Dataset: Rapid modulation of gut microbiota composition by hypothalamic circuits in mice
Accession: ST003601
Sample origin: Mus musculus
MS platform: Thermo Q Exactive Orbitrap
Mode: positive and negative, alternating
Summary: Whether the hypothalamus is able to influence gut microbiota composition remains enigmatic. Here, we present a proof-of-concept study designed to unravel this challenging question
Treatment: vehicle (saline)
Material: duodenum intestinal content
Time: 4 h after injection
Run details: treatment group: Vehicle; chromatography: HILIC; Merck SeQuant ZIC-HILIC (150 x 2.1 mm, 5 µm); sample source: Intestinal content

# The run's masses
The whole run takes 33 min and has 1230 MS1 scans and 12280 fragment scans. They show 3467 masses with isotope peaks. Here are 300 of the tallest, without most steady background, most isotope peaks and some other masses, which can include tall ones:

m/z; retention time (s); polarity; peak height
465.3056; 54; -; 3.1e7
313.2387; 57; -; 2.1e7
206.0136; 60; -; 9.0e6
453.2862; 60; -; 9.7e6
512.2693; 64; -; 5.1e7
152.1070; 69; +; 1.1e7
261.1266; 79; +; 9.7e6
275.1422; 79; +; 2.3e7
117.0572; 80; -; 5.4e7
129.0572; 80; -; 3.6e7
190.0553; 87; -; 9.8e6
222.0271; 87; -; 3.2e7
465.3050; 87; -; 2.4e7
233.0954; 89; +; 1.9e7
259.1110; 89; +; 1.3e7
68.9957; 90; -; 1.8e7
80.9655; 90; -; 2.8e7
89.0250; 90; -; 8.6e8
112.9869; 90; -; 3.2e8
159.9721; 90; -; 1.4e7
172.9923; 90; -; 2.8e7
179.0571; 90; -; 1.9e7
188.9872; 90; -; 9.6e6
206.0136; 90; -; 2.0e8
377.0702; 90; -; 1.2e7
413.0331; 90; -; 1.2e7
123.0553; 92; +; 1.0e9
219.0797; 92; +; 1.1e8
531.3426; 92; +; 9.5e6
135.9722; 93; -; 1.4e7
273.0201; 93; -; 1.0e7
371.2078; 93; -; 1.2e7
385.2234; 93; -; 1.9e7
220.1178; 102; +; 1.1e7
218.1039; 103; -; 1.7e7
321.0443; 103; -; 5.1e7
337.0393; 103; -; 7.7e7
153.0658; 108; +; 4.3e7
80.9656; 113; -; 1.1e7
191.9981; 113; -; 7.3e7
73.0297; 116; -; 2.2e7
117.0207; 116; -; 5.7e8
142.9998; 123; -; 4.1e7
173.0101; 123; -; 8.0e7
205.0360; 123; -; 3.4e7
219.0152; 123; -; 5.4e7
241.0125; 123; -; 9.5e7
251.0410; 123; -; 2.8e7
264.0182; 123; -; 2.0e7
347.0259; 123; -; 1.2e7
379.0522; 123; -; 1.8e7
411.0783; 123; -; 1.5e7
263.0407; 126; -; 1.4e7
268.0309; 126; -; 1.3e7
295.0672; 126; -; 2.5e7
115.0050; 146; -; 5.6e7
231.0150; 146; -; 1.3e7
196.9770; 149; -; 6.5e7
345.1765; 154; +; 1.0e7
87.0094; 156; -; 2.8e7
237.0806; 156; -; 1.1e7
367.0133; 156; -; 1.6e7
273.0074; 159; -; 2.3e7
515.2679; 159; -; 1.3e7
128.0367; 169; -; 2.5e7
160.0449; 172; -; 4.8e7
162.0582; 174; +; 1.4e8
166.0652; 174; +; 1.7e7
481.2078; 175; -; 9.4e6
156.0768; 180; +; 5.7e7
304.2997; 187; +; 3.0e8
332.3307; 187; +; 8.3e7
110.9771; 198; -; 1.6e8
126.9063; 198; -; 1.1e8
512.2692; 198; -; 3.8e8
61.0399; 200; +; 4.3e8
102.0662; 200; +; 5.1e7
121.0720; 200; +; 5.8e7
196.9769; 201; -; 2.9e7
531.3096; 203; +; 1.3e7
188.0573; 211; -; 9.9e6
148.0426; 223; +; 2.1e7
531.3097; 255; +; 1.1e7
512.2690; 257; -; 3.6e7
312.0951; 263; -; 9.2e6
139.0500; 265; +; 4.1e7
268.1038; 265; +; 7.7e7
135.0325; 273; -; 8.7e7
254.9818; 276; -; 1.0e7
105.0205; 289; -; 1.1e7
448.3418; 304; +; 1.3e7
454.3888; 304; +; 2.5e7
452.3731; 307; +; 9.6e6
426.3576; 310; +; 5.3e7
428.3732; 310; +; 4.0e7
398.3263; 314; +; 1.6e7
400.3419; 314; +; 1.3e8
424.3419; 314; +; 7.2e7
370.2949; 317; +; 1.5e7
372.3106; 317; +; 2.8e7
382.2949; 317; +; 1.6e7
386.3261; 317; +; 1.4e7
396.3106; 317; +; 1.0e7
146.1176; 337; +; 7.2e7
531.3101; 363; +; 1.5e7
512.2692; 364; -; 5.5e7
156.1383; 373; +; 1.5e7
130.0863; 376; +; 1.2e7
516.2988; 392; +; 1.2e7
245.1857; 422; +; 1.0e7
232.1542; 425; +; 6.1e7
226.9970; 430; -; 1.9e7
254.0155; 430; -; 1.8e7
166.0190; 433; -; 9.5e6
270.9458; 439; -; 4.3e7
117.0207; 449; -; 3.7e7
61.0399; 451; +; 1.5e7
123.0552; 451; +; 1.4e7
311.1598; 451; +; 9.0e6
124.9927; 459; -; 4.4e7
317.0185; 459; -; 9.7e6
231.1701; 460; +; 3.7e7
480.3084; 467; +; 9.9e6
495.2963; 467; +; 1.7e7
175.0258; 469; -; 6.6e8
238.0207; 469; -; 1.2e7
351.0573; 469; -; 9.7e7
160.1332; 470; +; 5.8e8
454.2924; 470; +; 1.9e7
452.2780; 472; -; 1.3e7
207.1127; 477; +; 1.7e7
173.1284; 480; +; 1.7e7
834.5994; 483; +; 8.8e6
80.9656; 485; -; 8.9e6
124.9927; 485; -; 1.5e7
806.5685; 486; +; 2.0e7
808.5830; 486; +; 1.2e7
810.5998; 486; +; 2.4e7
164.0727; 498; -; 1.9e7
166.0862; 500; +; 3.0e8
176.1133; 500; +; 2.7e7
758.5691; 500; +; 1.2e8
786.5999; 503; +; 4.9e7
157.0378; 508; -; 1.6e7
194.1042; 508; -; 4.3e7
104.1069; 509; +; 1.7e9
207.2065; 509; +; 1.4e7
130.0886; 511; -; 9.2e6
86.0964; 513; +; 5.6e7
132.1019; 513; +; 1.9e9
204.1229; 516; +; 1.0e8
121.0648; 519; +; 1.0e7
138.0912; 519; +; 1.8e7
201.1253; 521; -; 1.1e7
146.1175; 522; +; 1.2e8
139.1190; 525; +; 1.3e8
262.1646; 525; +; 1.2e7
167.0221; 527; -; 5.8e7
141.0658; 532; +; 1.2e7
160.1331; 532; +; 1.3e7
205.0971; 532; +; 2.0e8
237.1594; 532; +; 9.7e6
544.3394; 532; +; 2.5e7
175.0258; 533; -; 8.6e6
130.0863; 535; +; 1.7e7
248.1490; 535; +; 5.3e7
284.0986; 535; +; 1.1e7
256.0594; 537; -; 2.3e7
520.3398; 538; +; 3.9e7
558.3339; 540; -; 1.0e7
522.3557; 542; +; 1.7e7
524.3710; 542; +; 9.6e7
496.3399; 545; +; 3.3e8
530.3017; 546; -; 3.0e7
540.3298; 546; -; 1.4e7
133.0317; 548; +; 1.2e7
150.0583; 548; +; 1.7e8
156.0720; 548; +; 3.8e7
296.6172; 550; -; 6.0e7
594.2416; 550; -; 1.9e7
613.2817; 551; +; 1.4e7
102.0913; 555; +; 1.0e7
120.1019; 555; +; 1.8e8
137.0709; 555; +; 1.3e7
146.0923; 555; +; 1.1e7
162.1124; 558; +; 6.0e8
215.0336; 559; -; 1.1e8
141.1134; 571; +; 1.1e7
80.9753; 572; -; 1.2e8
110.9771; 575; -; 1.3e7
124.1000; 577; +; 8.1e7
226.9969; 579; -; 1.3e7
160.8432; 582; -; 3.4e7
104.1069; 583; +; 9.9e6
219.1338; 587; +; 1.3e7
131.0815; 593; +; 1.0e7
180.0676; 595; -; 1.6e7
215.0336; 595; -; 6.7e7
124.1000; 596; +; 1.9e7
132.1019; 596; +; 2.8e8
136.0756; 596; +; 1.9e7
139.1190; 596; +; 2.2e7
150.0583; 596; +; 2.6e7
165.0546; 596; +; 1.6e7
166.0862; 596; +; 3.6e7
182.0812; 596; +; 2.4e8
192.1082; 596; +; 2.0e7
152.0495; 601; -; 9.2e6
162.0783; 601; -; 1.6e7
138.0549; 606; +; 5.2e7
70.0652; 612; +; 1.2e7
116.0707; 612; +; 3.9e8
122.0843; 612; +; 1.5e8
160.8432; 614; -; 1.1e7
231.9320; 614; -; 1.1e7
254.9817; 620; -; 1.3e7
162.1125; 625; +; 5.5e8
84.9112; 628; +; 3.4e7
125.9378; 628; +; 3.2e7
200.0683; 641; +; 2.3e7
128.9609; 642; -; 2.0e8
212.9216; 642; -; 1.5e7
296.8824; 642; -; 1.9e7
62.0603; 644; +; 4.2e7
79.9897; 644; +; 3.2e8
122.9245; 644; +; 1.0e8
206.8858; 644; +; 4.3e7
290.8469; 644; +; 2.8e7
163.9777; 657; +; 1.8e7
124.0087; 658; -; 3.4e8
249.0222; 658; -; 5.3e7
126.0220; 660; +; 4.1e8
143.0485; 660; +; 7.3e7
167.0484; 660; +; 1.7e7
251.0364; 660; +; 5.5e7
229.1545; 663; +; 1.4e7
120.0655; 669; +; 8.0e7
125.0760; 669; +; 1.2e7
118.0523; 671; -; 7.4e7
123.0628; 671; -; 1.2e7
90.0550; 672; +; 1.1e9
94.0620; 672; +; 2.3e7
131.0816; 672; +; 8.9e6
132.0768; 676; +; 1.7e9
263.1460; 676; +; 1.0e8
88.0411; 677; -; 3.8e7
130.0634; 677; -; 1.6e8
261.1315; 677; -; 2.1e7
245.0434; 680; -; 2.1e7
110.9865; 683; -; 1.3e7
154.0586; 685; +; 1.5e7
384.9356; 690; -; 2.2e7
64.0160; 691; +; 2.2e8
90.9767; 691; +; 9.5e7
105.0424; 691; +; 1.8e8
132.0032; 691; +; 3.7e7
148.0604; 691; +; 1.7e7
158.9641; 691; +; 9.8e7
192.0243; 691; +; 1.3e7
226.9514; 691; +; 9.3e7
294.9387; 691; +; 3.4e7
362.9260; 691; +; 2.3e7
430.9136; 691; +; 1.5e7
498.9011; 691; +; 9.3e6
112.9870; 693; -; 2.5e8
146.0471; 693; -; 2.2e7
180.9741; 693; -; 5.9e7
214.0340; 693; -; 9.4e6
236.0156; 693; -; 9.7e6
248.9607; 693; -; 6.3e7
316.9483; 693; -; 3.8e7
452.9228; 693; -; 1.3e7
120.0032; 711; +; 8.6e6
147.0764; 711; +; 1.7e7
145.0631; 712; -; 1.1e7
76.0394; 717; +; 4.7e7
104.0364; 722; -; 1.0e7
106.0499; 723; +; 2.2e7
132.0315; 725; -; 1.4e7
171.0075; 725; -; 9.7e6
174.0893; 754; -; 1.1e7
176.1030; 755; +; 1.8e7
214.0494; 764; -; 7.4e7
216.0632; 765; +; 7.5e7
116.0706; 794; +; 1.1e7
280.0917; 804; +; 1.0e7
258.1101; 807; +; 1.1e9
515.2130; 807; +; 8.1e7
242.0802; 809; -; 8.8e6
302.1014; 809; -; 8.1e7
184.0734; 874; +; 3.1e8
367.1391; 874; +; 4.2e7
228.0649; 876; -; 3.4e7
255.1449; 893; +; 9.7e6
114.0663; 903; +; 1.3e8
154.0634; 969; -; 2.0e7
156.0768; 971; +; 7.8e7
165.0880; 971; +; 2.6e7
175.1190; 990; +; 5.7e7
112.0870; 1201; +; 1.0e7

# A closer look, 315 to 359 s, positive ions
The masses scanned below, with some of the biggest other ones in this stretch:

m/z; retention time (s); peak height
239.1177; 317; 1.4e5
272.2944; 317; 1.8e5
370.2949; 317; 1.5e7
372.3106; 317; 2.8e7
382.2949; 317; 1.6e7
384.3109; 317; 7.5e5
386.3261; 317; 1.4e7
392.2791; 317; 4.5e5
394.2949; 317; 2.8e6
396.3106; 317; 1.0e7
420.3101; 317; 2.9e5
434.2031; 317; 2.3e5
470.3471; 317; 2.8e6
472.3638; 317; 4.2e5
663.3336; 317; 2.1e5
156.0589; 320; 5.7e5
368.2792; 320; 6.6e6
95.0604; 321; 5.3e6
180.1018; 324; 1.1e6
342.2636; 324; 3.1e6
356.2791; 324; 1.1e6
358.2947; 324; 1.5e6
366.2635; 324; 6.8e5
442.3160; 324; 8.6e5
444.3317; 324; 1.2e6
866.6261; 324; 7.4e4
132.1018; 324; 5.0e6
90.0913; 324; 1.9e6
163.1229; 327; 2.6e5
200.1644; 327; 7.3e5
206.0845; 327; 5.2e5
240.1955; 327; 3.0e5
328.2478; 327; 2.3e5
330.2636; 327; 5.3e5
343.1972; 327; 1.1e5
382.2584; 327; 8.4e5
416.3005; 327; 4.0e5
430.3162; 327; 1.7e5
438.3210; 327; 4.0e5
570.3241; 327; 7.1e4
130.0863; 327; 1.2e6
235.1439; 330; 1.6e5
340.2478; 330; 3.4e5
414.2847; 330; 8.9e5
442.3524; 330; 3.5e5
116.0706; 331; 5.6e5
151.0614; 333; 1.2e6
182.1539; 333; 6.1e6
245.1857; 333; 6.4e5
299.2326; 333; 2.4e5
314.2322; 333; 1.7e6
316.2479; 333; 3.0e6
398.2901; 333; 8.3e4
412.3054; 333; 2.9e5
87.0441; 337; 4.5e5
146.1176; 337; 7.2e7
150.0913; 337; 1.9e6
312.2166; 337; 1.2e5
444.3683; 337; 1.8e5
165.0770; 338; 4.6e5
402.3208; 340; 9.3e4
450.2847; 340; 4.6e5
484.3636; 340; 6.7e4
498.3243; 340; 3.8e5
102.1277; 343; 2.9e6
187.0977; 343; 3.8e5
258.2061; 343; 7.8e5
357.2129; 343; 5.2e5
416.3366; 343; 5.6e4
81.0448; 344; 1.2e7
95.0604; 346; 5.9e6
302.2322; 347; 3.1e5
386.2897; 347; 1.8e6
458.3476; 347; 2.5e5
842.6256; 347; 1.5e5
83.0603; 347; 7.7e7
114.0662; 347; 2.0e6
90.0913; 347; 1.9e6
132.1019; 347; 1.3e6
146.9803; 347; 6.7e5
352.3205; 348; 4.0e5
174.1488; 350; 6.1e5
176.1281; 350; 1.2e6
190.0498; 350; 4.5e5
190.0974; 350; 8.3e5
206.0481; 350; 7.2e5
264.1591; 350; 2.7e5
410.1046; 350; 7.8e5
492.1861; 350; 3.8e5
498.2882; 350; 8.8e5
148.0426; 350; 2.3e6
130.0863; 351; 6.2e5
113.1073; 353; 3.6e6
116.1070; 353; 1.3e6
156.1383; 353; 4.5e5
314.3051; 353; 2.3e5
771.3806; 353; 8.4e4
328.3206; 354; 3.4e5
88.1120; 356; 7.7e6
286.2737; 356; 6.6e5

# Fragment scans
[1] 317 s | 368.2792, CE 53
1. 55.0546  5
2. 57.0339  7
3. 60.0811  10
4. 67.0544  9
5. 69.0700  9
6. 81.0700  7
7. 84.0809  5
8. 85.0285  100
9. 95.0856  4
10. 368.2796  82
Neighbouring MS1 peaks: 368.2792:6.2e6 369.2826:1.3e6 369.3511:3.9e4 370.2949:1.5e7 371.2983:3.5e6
acylcarnitine; CAR 14:2; C21H37NO4; [M+H]+.
Fragment ions:
  m/z 55.0546 C4H7+
  m/z 57.0339 C3H5O+
  m/z 60.0811 C3H10N+
  m/z 67.0544 C5H7+
  m/z 69.0700 C5H9+
  m/z 81.0700 C6H9+
  m/z 84.0809 C5H10N+
  m/z 85.0285 C4H5O2+
  m/z 95.0856 C7H11+
  m/z 368.2796 C21H38NO4+ (precursor)

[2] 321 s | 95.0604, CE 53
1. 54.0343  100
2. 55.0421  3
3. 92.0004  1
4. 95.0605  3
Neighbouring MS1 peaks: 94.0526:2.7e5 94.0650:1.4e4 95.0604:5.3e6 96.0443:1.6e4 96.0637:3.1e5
Composition C5H7N2+; not identified further.
Fragment ions:
  m/z 54.0343 C3H4N+
  m/z 95.0605 C5H7N2+ (precursor)

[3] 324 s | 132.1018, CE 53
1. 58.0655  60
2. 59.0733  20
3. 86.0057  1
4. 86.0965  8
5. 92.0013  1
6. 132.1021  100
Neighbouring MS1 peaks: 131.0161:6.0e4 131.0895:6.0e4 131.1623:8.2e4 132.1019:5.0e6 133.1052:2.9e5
Composition C6H14NO2+; not identified further.
Fragment ions:
  m/z 58.0655 C3H8N+
  m/z 86.0965 C5H12N+
  m/z 132.1021 C6H14NO2+ (precursor)
Candidates for C6H13NO2 [M+H]+, with the chance of each:
  Alanine betaine, CC(C(=O)[O-])[N+](C)(C)C 0.27
  something else 0.73

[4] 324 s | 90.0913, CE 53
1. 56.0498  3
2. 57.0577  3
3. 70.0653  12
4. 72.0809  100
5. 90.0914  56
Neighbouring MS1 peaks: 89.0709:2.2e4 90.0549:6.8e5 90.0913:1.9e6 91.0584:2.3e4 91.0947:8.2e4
Composition C4H12NO+; not identified further. Class: Organonitrogen compounds. Possibly formed in the source.
Fragment ions:
  m/z 72.0809 C4H10N+
  m/z 90.0914 C4H12NO+ (precursor)

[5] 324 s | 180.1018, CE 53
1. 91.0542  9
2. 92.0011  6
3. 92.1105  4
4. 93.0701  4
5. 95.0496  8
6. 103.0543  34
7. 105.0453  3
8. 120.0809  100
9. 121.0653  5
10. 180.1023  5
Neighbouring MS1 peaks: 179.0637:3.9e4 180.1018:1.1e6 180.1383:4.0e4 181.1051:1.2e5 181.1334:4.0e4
C10H14NO2+; most likely C10H13NO2 as [M+H]+. No structure assigned.
Fragment ions:
  m/z 91.0542 C7H7+
  m/z 93.0701 C7H9+
  m/z 95.0496 C6H7O+
  m/z 103.0543 C8H7+
  m/z 120.0809 C8H10N+
  m/z 121.0653 C8H9O+
  m/z 180.1023 C10H14NO2+ (precursor)
Candidates for C10H13NO2 [M+H]+, with the chance of each:
  Methyl l-phenylalaninate, COC(=O)C(N)Cc1ccccc1 0.38
  something else 0.62

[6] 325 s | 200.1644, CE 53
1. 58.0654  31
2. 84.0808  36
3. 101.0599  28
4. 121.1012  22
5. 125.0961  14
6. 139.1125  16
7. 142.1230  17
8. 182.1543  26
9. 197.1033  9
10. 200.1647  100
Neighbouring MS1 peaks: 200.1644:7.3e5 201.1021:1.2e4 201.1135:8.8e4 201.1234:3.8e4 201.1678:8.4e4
Tentative composition C11H22NO2+.
Fragment ions:
  m/z 58.0654 C3H8N+
  m/z 84.0808 C5H10N+
  m/z 101.0599 C5H9O2+
  m/z 121.1012 C9H13+
  m/z 125.0961 C8H13O+
  m/z 139.1125 C9H15O+
  m/z 142.1230 C8H16NO+
  m/z 182.1543 C11H20NO+
  m/z 200.1647 C11H22NO2+ (precursor)

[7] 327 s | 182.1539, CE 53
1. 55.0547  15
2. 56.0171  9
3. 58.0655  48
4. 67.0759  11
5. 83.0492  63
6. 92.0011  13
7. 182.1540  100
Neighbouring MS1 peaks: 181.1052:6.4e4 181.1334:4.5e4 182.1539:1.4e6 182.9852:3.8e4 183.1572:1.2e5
Composition C11H20NO+; not identified further.
Fragment ions:
  m/z 55.0547 C4H7+
  m/z 58.0655 C3H8N+
  m/z 83.0492 C5H7O+
  m/z 182.1540 C11H20NO+ (precursor)
Candidates for C11H20NO [M]+, with the chance of each:
  CC(C)=CC(=O)C1CCC[N+]1(C)C (in silico) 0.10
  something else 0.90

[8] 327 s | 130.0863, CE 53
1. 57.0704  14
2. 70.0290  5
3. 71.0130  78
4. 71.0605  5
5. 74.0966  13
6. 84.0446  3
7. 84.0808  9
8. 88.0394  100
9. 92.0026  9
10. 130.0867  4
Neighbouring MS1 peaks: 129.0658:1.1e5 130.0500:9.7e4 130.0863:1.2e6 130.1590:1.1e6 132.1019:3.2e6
C6H12NO2+; most likely C6H11NO2 as [M+H]+. No structure assigned.
Fragment ions:
  m/z 57.0704 C4H9+
  m/z 70.0290 C3H4NO+
  m/z 71.0130 C3H3O2+
  m/z 74.0966 C4H12N+
  m/z 84.0808 C5H10N+
  m/z 88.0394 C3H6NO2+
  m/z 130.0867 C6H12NO2+ (precursor)
Candidates for C6H11NO2 [M+H]+, with the chance of each:
  CC(C)NC(=O)C=CO (in silico) 0.09
  3-propoxyprop-2-enamide, CCCOC=CC(N)=O 0.03
  3-hydroxy-N-propylprop-2-enamide, CCCNC(=O)C=CO 0.03
  something else 0.85

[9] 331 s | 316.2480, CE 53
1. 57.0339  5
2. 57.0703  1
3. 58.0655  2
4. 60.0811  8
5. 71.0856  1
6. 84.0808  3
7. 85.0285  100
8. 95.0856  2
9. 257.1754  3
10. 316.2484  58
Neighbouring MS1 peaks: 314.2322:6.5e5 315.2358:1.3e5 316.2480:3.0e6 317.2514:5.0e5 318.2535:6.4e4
[M+H]+ of CAR 10:0, C17H33NO4; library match, given at the level the spectrum supports.
Fragment ions:
  m/z 57.0339 C3H5O+
  m/z 57.0703 C4H9+
  m/z 60.0811 C3H10N+
  m/z 71.0856 C5H11+
  m/z 84.0808 C5H10N+
  m/z 85.0285 C4H5O2+
  m/z 95.0856 C7H11+
  m/z 316.2484 C17H34NO4+ (precursor)

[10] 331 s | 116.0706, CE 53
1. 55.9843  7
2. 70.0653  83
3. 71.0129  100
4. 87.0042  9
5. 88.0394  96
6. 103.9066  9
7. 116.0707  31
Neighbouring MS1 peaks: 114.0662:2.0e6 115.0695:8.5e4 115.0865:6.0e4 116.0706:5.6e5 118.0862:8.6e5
C5H10NO2+; most likely C5H9NO2 as [M+H]+. No structure assigned.
Fragment ions:
  m/z 70.0653 C4H8N+
  m/z 71.0129 C3H3O2+
  m/z 88.0394 C3H6NO2+
  m/z 116.0707 C5H10NO2+ (precursor)

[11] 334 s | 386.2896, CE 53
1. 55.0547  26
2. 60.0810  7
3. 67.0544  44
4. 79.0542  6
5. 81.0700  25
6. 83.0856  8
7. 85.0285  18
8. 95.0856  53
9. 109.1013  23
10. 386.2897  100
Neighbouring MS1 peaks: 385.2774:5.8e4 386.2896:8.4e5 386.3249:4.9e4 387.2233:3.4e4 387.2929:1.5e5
Composition C21H40NO5+; not identified further.
Fragment ions:
  m/z 55.0547 C4H7+
  m/z 60.0810 C3H10N+
  m/z 67.0544 C5H7+
  m/z 79.0542 C6H7+
  m/z 81.0700 C6H9+
  m/z 83.0856 C6H11+
  m/z 85.0285 C4H5O2+
  m/z 95.0856 C7H11+
  m/z 109.1013 C8H13+
  m/z 386.2897 C21H40NO5+ (precursor)

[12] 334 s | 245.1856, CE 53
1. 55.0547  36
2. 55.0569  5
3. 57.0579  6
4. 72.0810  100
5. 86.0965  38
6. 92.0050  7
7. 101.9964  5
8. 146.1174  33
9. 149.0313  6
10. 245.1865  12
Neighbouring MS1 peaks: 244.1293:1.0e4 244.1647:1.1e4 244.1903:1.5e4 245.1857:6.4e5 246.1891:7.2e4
C12H25N2O3+; most likely C12H24N2O3 as [M+H]+. No structure assigned. Class: Carboxylic acids and derivatives.
Fragment ions:
  m/z 55.0547 C4H7+
  m/z 72.0810 C4H10N+
  m/z 86.0965 C5H12N+
  m/z 146.1174 C7H16NO2+
  m/z 245.1865 C12H25N2O3+ (precursor)

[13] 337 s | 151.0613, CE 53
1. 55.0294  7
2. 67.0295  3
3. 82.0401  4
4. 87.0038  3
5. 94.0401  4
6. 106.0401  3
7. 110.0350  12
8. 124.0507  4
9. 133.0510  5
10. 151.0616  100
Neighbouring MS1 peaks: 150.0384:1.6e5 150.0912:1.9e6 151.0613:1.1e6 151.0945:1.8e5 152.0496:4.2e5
Composition C6H7N4O+; not identified further. Class: Imidazopyrimidines.
Fragment ions:
  m/z 55.0294 C2H3N2+
  m/z 67.0295 C3H3N2+
  m/z 82.0401 C3H4N3+
  m/z 94.0401 C4H4N3+
  m/z 106.0401 C5H4N3+
  m/z 110.0350 C4H4N3O+
  m/z 124.0507 C5H6N3O+
  m/z 133.0510 C6H5N4+
  m/z 151.0616 C6H7N4O+ (precursor)

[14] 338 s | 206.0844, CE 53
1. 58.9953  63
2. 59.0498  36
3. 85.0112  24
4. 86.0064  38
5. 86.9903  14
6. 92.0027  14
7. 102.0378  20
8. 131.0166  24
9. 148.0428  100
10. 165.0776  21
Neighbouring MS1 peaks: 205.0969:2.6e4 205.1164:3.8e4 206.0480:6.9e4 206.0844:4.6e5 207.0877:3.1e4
Composition C8H16NO3S+; not identified further.
Fragment ions:
  m/z 58.9953 C2H3S+
  m/z 59.0498 C3H7O+
  m/z 85.0112 C4H5S+
  m/z 86.0064 C3H4NS+
  m/z 86.9903 C3H3OS+
  m/z 102.0378 C4H8NS+
  m/z 131.0166 C5H7O2S+
  m/z 148.0428 C5H10NO2S+

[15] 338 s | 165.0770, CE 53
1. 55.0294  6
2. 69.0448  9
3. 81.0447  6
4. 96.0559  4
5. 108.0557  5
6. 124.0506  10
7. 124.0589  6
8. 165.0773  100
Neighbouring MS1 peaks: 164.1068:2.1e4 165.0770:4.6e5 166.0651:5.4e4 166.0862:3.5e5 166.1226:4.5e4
Composition C7H9N4O+; not identified further.
Fragment ions:
  m/z 55.0294 C2H3N2+
  m/z 69.0448 C3H5N2+
  m/z 81.0447 C4H5N2+
  m/z 96.0559 C4H6N3+
  m/z 108.0557 C5H6N3+
  m/z 124.0506 C5H6N3O+
  m/z 165.0773 C7H9N4O+ (precursor)

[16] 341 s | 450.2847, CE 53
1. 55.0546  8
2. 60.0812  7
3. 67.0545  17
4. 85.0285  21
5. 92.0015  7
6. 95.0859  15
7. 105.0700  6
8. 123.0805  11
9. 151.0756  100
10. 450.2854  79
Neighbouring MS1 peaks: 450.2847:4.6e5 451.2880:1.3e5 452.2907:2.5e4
Tentative composition C25H40NO6+.
Fragment ions:
  m/z 55.0546 C4H7+
  m/z 60.0812 C3H10N+
  m/z 67.0545 C5H7+
  m/z 85.0285 C4H5O2+
  m/z 95.0859 C7H11+
  m/z 105.0700 C8H9+
  m/z 123.0805 C8H11O+
  m/z 151.0756 C9H11O2+
  m/z 450.2854 C25H40NO6+ (precursor)

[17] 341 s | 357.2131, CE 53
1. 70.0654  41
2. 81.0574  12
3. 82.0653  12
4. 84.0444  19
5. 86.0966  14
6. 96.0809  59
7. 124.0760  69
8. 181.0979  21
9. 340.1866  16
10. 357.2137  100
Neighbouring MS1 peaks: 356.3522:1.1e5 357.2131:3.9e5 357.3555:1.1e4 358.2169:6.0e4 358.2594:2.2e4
Tentative composition C16H29N4O5+. The call may need more than this one scan.
Fragment ions:
  m/z 70.0654 C4H8N+
  m/z 82.0653 C5H8N+
  m/z 84.0444 C4H6NO+
  m/z 86.0966 C5H12N+
  m/z 96.0809 C6H10N+
  m/z 124.0760 C7H10NO+
  m/z 181.0979 C9H13N2O2+
  m/z 340.1866 C16H26N3O5+
  m/z 357.2137 C16H29N4O5+ (precursor)

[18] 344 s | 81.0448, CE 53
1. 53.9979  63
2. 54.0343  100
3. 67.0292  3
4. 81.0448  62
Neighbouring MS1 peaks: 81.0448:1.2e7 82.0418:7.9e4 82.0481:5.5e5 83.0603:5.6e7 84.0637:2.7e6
C4H5N2+; most likely C4H4N2 as [M+H]+. No structure assigned.
Fragment ions:
  m/z 54.0343 C3H4N+
  m/z 81.0448 C4H5N2+ (precursor)

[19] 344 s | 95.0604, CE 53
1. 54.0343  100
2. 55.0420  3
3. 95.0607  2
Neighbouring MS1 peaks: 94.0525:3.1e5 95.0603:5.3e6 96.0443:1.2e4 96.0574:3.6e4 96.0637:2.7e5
Composition C5H7N2+; not identified further.
Fragment ions:
  m/z 54.0343 C3H4N+
  m/z 95.0607 C5H7N2+ (precursor)

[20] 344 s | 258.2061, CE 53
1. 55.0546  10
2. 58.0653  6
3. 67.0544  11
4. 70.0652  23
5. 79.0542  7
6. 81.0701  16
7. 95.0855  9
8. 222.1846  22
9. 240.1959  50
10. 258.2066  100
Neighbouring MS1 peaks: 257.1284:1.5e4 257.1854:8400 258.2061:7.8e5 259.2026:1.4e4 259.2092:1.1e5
C14H28NO3+; most likely C14H27NO3 as [M+H]+. No structure assigned.
Fragment ions:
  m/z 55.0546 C4H7+
  m/z 58.0653 C3H8N+
  m/z 67.0544 C5H7+
  m/z 70.0652 C4H8N+
  m/z 79.0542 C6H7+
  m/z 81.0701 C6H9+
  m/z 95.0855 C7H11+
  m/z 222.1846 C14H24NO+
  m/z 240.1959 C14H26NO2+
  m/z 258.2066 C14H28NO3+ (precursor)
Candidates for C14H27NO3 [M+H]+, with the chance of each:
  CC1NC(CCCCCCCC(=O)O)CCC1O 0.46
  something else 0.54

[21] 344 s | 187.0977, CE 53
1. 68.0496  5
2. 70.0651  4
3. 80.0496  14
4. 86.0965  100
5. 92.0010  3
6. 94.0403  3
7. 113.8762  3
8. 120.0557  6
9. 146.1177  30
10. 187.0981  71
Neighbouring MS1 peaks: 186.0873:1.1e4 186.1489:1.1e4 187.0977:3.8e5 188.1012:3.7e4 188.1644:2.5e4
Low-mass fragments fit 120.0557 C6H6N3+, 80.0496 C5H6N+.

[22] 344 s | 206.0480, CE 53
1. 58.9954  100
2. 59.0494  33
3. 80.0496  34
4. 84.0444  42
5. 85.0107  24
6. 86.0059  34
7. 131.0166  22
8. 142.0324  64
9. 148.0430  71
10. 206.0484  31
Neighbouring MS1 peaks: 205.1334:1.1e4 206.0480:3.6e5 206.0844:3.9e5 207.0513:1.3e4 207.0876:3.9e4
C7H12NO4S+; most likely C7H11NO4S as [M+H]+. No structure assigned. Class: Carboxylic acids and derivatives. The spectrum may be mixed.
Fragment ions:
  m/z 58.9954 C2H3S+
  m/z 59.0494 C3H7O+
  m/z 80.0496 C5H6N+
  m/z 84.0444 C4H6NO+
  m/z 85.0107 C4H5S+
  m/z 86.0059 C3H4NS+
  m/z 131.0166 C5H7O2S+
  m/z 142.0324 C6H8NOS+
  m/z 148.0430 C5H10NO2S+
  m/z 206.0484 C7H12NO4S+ (precursor)
Candidates for C7H11NO4S [M+H]+, with the chance of each:
  CC(C(=O)O)C1NC(C(=O)O)CS1 (in silico) 0.12
  something else 0.88

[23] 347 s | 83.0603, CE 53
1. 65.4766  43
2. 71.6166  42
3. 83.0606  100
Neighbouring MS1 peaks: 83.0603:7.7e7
Composition C4H7N2+; not identified further. This scan alone may not settle the call.

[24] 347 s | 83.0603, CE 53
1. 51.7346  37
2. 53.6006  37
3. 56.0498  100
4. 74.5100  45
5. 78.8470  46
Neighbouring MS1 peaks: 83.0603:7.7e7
Composition C4H7N2+; not identified further. This scan alone may not settle the call. Much of the strong signal is not assigned to this ion.

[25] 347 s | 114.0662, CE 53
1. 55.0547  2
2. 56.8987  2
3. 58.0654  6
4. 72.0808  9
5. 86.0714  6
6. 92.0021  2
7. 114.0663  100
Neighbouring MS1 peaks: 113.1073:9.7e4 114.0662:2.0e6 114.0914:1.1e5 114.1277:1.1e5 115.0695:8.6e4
Composition C4H8N3O+; not identified further.

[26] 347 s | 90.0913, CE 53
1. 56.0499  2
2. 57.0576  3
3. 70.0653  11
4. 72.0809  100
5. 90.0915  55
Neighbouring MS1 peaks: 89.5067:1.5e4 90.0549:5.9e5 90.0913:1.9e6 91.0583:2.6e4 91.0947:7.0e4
[M+H]+ of C4H11NO, probably Dimethylethanolamine, CN(C)CCO. Class: Organonitrogen compounds.
Fragment ions:
  m/z 72.0809 C4H10N+
  m/z 90.0915 C4H12NO+ (precursor)
Candidates for C4H11NO [M+H]+, with the chance of each:
  Dimethylethanolamine, CN(C)CCO 0.77
  something else 0.23

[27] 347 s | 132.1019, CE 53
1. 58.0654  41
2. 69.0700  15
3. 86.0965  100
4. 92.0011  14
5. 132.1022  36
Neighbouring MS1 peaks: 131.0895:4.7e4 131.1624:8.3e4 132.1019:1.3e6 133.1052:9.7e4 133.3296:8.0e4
C6H14NO2+; most likely C6H13NO2 as [M+H]+. No structure assigned. Class: Carboxylic acids and derivatives.
Fragment ions:
  m/z 58.0654 C3H8N+
  m/z 69.0700 C5H9+
  m/z 86.0965 C5H12N+
  m/z 132.1022 C6H14NO2+ (precursor)
Candidates for C6H13NO2 [M+H]+, with the chance of each:
  Isoleucine, CCC(C)C(N)C(=O)O 0.21
  something else 0.79

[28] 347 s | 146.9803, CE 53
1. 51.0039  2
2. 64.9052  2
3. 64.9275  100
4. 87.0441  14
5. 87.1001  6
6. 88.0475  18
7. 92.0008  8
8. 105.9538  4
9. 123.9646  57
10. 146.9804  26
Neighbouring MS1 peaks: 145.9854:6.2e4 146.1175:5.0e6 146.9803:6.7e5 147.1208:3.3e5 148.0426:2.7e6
Reads as inorganic or metal-containing ion.

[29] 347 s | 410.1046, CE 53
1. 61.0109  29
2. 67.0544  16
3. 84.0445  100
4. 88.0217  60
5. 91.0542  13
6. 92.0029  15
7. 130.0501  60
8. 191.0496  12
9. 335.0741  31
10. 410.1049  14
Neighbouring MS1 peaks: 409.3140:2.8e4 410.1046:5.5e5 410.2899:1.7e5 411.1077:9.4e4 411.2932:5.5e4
C14H24N3O7S2+; most likely C14H23N3O7S2 as [M+H]+. No structure assigned.
Fragment ions:
  m/z 61.0109 C2H5S+
  m/z 67.0544 C5H7+
  m/z 84.0445 C4H6NO+
  m/z 88.0217 C3H6NS+
  m/z 91.0542 C7H7+
  m/z 130.0501 C5H8NO3+
  m/z 335.0741 C12H19N2O5S2+
  m/z 410.1049 C14H24N3O7S2+ (precursor)
Candidates for C14H23N3O7S2 [M+H]+, with the chance of each:
  CSCSCC(NC(=O)CCC(NC(C)=O)C(=O)O)C(=O)NCC(=O)O (in silico) 0.20
  CSCSCC(NC(=O)C(CCC(=O)O)NC(C)=O)C(=O)NCC(=O)O 0.05
  something else 0.75

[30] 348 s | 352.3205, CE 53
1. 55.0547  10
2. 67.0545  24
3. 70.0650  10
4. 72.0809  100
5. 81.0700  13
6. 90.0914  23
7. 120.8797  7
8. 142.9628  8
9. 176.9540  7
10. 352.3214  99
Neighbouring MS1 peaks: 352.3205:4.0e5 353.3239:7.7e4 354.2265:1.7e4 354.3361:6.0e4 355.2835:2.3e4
[M+H]+ of C22H41NO2; a weak lead is 2-(dimethylamino)ethyl (9Z,12Z)-octadeca-9,12-dienoate, CCCCCC=CCC=CCCCCCCCC(=O)OCCN(C)C or something close to it. Class: Fatty Acyls.
Fragment ions:
  m/z 55.0547 C4H7+
  m/z 67.0545 C5H7+
  m/z 70.0650 C4H8N+
  m/z 72.0809 C4H10N+
  m/z 81.0700 C6H9+
  m/z 90.0914 C4H12NO+
  m/z 352.3214 C22H42NO2+ (precursor)

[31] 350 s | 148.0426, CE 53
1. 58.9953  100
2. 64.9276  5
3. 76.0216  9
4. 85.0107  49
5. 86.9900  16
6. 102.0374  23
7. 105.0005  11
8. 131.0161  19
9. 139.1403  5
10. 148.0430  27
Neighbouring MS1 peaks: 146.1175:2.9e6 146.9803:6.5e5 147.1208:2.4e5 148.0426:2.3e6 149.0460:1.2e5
Composition C5H10NO2S+; not identified further.
Fragment ions:
  m/z 58.9953 C2H3S+
  m/z 76.0216 C2H6NS+
  m/z 85.0107 C4H5S+
  m/z 86.9900 C3H3OS+
  m/z 102.0374 C4H8NS+
  m/z 105.0005 C3H5O2S+
  m/z 131.0161 C5H7O2S+
  m/z 148.0430 C5H10NO2S+ (precursor)

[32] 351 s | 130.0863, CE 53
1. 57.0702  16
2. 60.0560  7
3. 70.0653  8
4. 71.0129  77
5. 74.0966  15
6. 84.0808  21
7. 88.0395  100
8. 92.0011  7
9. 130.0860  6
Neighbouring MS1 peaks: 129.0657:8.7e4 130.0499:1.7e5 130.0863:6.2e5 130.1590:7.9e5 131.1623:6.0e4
C6H12NO2+; most likely C6H11NO2 as [M+H]+. No structure assigned.
Fragment ions:
  m/z 57.0702 C4H9+
  m/z 70.0653 C4H8N+
  m/z 71.0129 C3H3O2+
  m/z 74.0966 C4H12N+
  m/z 84.0808 C5H10N+
  m/z 88.0395 C3H6NO2+
  m/z 130.0860 C6H12NO2+ (precursor)
Candidates for C6H11NO2 [M+H]+, with the chance of each:
  CC(C)NC(=O)C=CO (in silico) 0.09
  3-propoxyprop-2-enamide, CCCOC=CC(N)=O 0.03
  3-hydroxy-N-propylprop-2-enamide, CCCNC(=O)C=CO 0.03
  something else 0.85

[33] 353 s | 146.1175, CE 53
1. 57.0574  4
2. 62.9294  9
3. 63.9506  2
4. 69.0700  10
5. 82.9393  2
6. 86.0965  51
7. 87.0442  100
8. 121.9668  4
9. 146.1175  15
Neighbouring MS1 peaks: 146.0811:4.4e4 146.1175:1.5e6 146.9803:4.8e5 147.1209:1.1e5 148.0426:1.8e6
Composition C7H16NO2+; not identified further. Class: Carboxylic acids and derivatives.
Fragment ions:
  m/z 69.0700 C5H9+
  m/z 86.0965 C5H12N+
  m/z 87.0442 C4H7O2+
  m/z 146.1175 C7H16NO2+ (precursor)

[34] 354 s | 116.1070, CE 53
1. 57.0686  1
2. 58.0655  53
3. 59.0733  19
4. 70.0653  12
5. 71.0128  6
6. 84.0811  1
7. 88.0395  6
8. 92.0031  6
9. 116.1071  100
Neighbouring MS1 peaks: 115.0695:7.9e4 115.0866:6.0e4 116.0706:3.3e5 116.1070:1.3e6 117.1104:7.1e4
Composition C6H14NO+; not identified further.
Fragment ions:
  m/z 58.0655 C3H8N+
  m/z 70.0653 C4H8N+
  m/z 116.1071 C6H14NO+ (precursor)
Candidates for C6H14NO [M]+, with the chance of each:
  Acetonyltrimethylammonium, CC(=O)C[N+](C)(C)C 0.19
  2-methoxyethenyl(trimethyl)azanium, COC=C[N+](C)(C)C 0.04
  trimethyl(prop-2-enoxy)azanium, C=CCO[N+](C)(C)C 0.03
  something else 0.74

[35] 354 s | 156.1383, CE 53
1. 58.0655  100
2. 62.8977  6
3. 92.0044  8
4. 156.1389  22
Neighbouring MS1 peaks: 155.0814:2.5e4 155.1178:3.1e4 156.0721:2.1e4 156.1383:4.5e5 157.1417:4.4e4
Composition C9H18NO+; not identified further.
Fragment ions:
  m/z 58.0655 C3H8N+
  m/z 156.1389 C9H18NO+ (precursor)

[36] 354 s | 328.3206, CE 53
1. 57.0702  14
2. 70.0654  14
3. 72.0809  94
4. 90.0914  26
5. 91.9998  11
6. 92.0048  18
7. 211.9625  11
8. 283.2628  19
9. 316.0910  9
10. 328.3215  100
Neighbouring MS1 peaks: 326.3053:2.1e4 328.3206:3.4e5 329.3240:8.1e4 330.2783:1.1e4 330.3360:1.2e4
C20H42NO2+; most likely C20H41NO2 as [M+H]+. No structure assigned. Class: Fatty Acyls.
Fragment ions:
  m/z 57.0702 C4H9+
  m/z 70.0654 C4H8N+
  m/z 72.0809 C4H10N+
  m/z 90.0914 C4H12NO+
  m/z 283.2628 C18H35O2+
  m/z 328.3215 C20H42NO2+ (precursor)
Candidates for C20H41NO2 [M+H]+, with the chance of each:
  2-(dimethylamino)ethyl hexadecanoate, CCCCCCCCCCCCCCCC(=O)OCCN(C)C 0.16
  1-(dimethylamino)ethyl hexadecanoate, CCCCCCCCCCCCCCCC(=O)OC(C)N(C)C 0.09
  something else 0.75

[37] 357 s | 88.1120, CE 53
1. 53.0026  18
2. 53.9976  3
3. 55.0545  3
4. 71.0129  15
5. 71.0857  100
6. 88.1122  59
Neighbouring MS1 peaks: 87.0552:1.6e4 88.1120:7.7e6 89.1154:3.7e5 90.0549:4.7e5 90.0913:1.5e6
Composition C5H14N+; not identified further. Class: Organonitrogen compounds.
Fragment ions:
  m/z 71.0857 C5H11+
  m/z 88.1122 C5H14N+ (precursor)

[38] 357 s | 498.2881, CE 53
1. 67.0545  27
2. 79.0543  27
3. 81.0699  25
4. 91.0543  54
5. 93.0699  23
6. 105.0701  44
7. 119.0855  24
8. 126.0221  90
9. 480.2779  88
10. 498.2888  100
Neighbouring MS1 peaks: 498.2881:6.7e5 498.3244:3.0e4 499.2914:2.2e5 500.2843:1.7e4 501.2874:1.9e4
Composition C26H44NO6S+; not identified further. Class: Steroids and steroid derivatives.
Fragment ions:
  m/z 67.0545 C5H7+
  m/z 79.0543 C6H7+
  m/z 81.0699 C6H9+
  m/z 91.0543 C7H7+
  m/z 93.0699 C7H9+
  m/z 105.0701 C8H9+
  m/z 119.0855 C9H11+
  m/z 126.0221 C2H8NO3S+
  m/z 480.2779 C26H42NO5S+
  m/z 498.2888 C26H44NO6S+ (precursor)

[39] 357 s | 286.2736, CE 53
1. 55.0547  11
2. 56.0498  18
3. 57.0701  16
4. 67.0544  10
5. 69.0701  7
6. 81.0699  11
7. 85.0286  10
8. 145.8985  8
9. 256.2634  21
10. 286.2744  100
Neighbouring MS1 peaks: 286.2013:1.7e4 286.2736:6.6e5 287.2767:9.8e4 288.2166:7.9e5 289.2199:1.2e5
Tentative composition C17H36NO2+.
Fragment ions:
  m/z 55.0547 C4H7+
  m/z 56.0498 C3H6N+
  m/z 57.0701 C4H9+
  m/z 67.0544 C5H7+
  m/z 69.0701 C5H9+
  m/z 81.0699 C6H9+
  m/z 85.0286 C4H5O2+
  m/z 256.2634 C16H34NO+
  m/z 286.2744 C17H36NO2+ (precursor)

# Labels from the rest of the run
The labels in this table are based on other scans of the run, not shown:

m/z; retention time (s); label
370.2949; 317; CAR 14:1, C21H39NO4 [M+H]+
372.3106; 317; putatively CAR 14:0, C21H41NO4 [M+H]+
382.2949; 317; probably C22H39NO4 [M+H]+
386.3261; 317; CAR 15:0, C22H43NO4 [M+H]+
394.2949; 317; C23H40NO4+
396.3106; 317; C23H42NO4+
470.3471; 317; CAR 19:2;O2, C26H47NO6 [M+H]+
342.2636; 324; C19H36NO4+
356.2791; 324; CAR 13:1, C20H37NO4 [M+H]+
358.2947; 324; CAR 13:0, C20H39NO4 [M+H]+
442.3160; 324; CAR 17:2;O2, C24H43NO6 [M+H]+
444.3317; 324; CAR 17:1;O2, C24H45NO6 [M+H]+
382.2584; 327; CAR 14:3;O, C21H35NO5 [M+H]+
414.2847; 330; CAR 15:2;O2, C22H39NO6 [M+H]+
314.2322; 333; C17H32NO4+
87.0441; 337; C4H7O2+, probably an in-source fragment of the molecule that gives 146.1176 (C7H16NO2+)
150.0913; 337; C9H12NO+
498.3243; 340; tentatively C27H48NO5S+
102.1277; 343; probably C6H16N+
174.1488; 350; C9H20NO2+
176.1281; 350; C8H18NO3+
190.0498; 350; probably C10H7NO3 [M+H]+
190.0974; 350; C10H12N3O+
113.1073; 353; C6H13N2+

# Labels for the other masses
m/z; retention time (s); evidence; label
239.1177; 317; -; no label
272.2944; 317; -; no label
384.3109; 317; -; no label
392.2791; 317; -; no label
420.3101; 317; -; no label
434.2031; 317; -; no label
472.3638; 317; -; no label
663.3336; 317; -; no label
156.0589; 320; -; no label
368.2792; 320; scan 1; CAR 14:2, C21H37NO4 [M+H]+
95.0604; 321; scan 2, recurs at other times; C5H7N2+ (perhaps background, or a peak's tail)
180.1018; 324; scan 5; probably C10H13NO2 [M+H]+
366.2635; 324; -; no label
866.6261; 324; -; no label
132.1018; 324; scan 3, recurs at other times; C6H14NO2+ (perhaps background, or a peak's tail)
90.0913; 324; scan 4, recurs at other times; C4H12NO+ (perhaps background, or a peak's tail)
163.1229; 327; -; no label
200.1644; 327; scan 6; tentatively C11H22NO2+
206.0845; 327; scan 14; C8H16NO3S+
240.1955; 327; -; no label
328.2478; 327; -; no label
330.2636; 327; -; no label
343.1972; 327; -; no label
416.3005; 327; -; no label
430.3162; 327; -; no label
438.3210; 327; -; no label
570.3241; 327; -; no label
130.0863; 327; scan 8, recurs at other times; probably C6H11NO2 [M+H]+ (perhaps background, or a peak's tail)
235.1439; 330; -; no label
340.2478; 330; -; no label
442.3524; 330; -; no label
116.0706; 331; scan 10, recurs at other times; probably C5H9NO2 [M+H]+ (perhaps background, or a peak's tail)
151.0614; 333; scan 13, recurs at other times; C6H7N4O+ (perhaps background, or a peak's tail)
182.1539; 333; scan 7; C11H20NO+
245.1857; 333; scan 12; probably C12H24N2O3 [M+H]+
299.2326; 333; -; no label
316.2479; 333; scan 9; putatively CAR 10:0, C17H33NO4 [M+H]+
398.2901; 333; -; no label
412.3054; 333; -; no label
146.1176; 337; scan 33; C7H16NO2+
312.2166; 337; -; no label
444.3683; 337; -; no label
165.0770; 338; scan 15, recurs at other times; C7H9N4O+ (perhaps background, or a peak's tail)
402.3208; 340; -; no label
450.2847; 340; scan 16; tentatively C25H40NO6+
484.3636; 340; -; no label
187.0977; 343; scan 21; no label
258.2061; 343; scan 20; probably C14H27NO3 [M+H]+
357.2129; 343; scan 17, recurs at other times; tentatively C16H29N4O5+ (perhaps background, or a peak's tail)
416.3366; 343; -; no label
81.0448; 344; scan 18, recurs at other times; probably C4H4N2 [M+H]+ (perhaps background, or a peak's tail)
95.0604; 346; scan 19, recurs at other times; C5H7N2+ (perhaps background, or a peak's tail)
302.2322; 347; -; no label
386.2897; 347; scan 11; C21H40NO5+
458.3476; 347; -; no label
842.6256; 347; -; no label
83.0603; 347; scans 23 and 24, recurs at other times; probably C4H7N2+ (perhaps background, or a peak's tail)
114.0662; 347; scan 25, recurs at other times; probably C4H8N3O+ (perhaps background, or a peak's tail)
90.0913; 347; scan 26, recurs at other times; likely Dimethylethanolamine, C4H11NO [M+H]+ (perhaps background, or a peak's tail)
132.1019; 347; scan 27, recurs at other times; probably C6H13NO2 [M+H]+ (perhaps background, or a peak's tail)
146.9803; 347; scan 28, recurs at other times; probably an inorganic or metal-containing ion (perhaps background, or a peak's tail)
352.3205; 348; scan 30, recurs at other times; tentatively 2-(dimethylamino)ethyl (9Z,12Z)-octadeca-9,12-dienoate or an isomer, C22H41NO2 [M+H]+ (perhaps background, or a peak's tail)
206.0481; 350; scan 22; probably C7H11NO4S [M+H]+ (the spectrum may be mixed)
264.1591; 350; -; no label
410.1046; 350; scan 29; probably C14H23N3O7S2 [M+H]+
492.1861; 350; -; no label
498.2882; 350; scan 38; C26H44NO6S+
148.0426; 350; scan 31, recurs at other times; C5H10NO2S+ (perhaps background, or a peak's tail)
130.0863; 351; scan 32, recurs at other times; probably C6H11NO2 [M+H]+ (perhaps background, or a peak's tail)
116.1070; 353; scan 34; C6H14NO+
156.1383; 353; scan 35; C9H18NO+
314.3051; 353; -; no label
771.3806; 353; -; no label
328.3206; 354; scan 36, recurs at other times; probably C20H41NO2 [M+H]+ (perhaps background, or a peak's tail)
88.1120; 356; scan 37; C5H14N+
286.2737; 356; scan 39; tentatively C17H36NO2+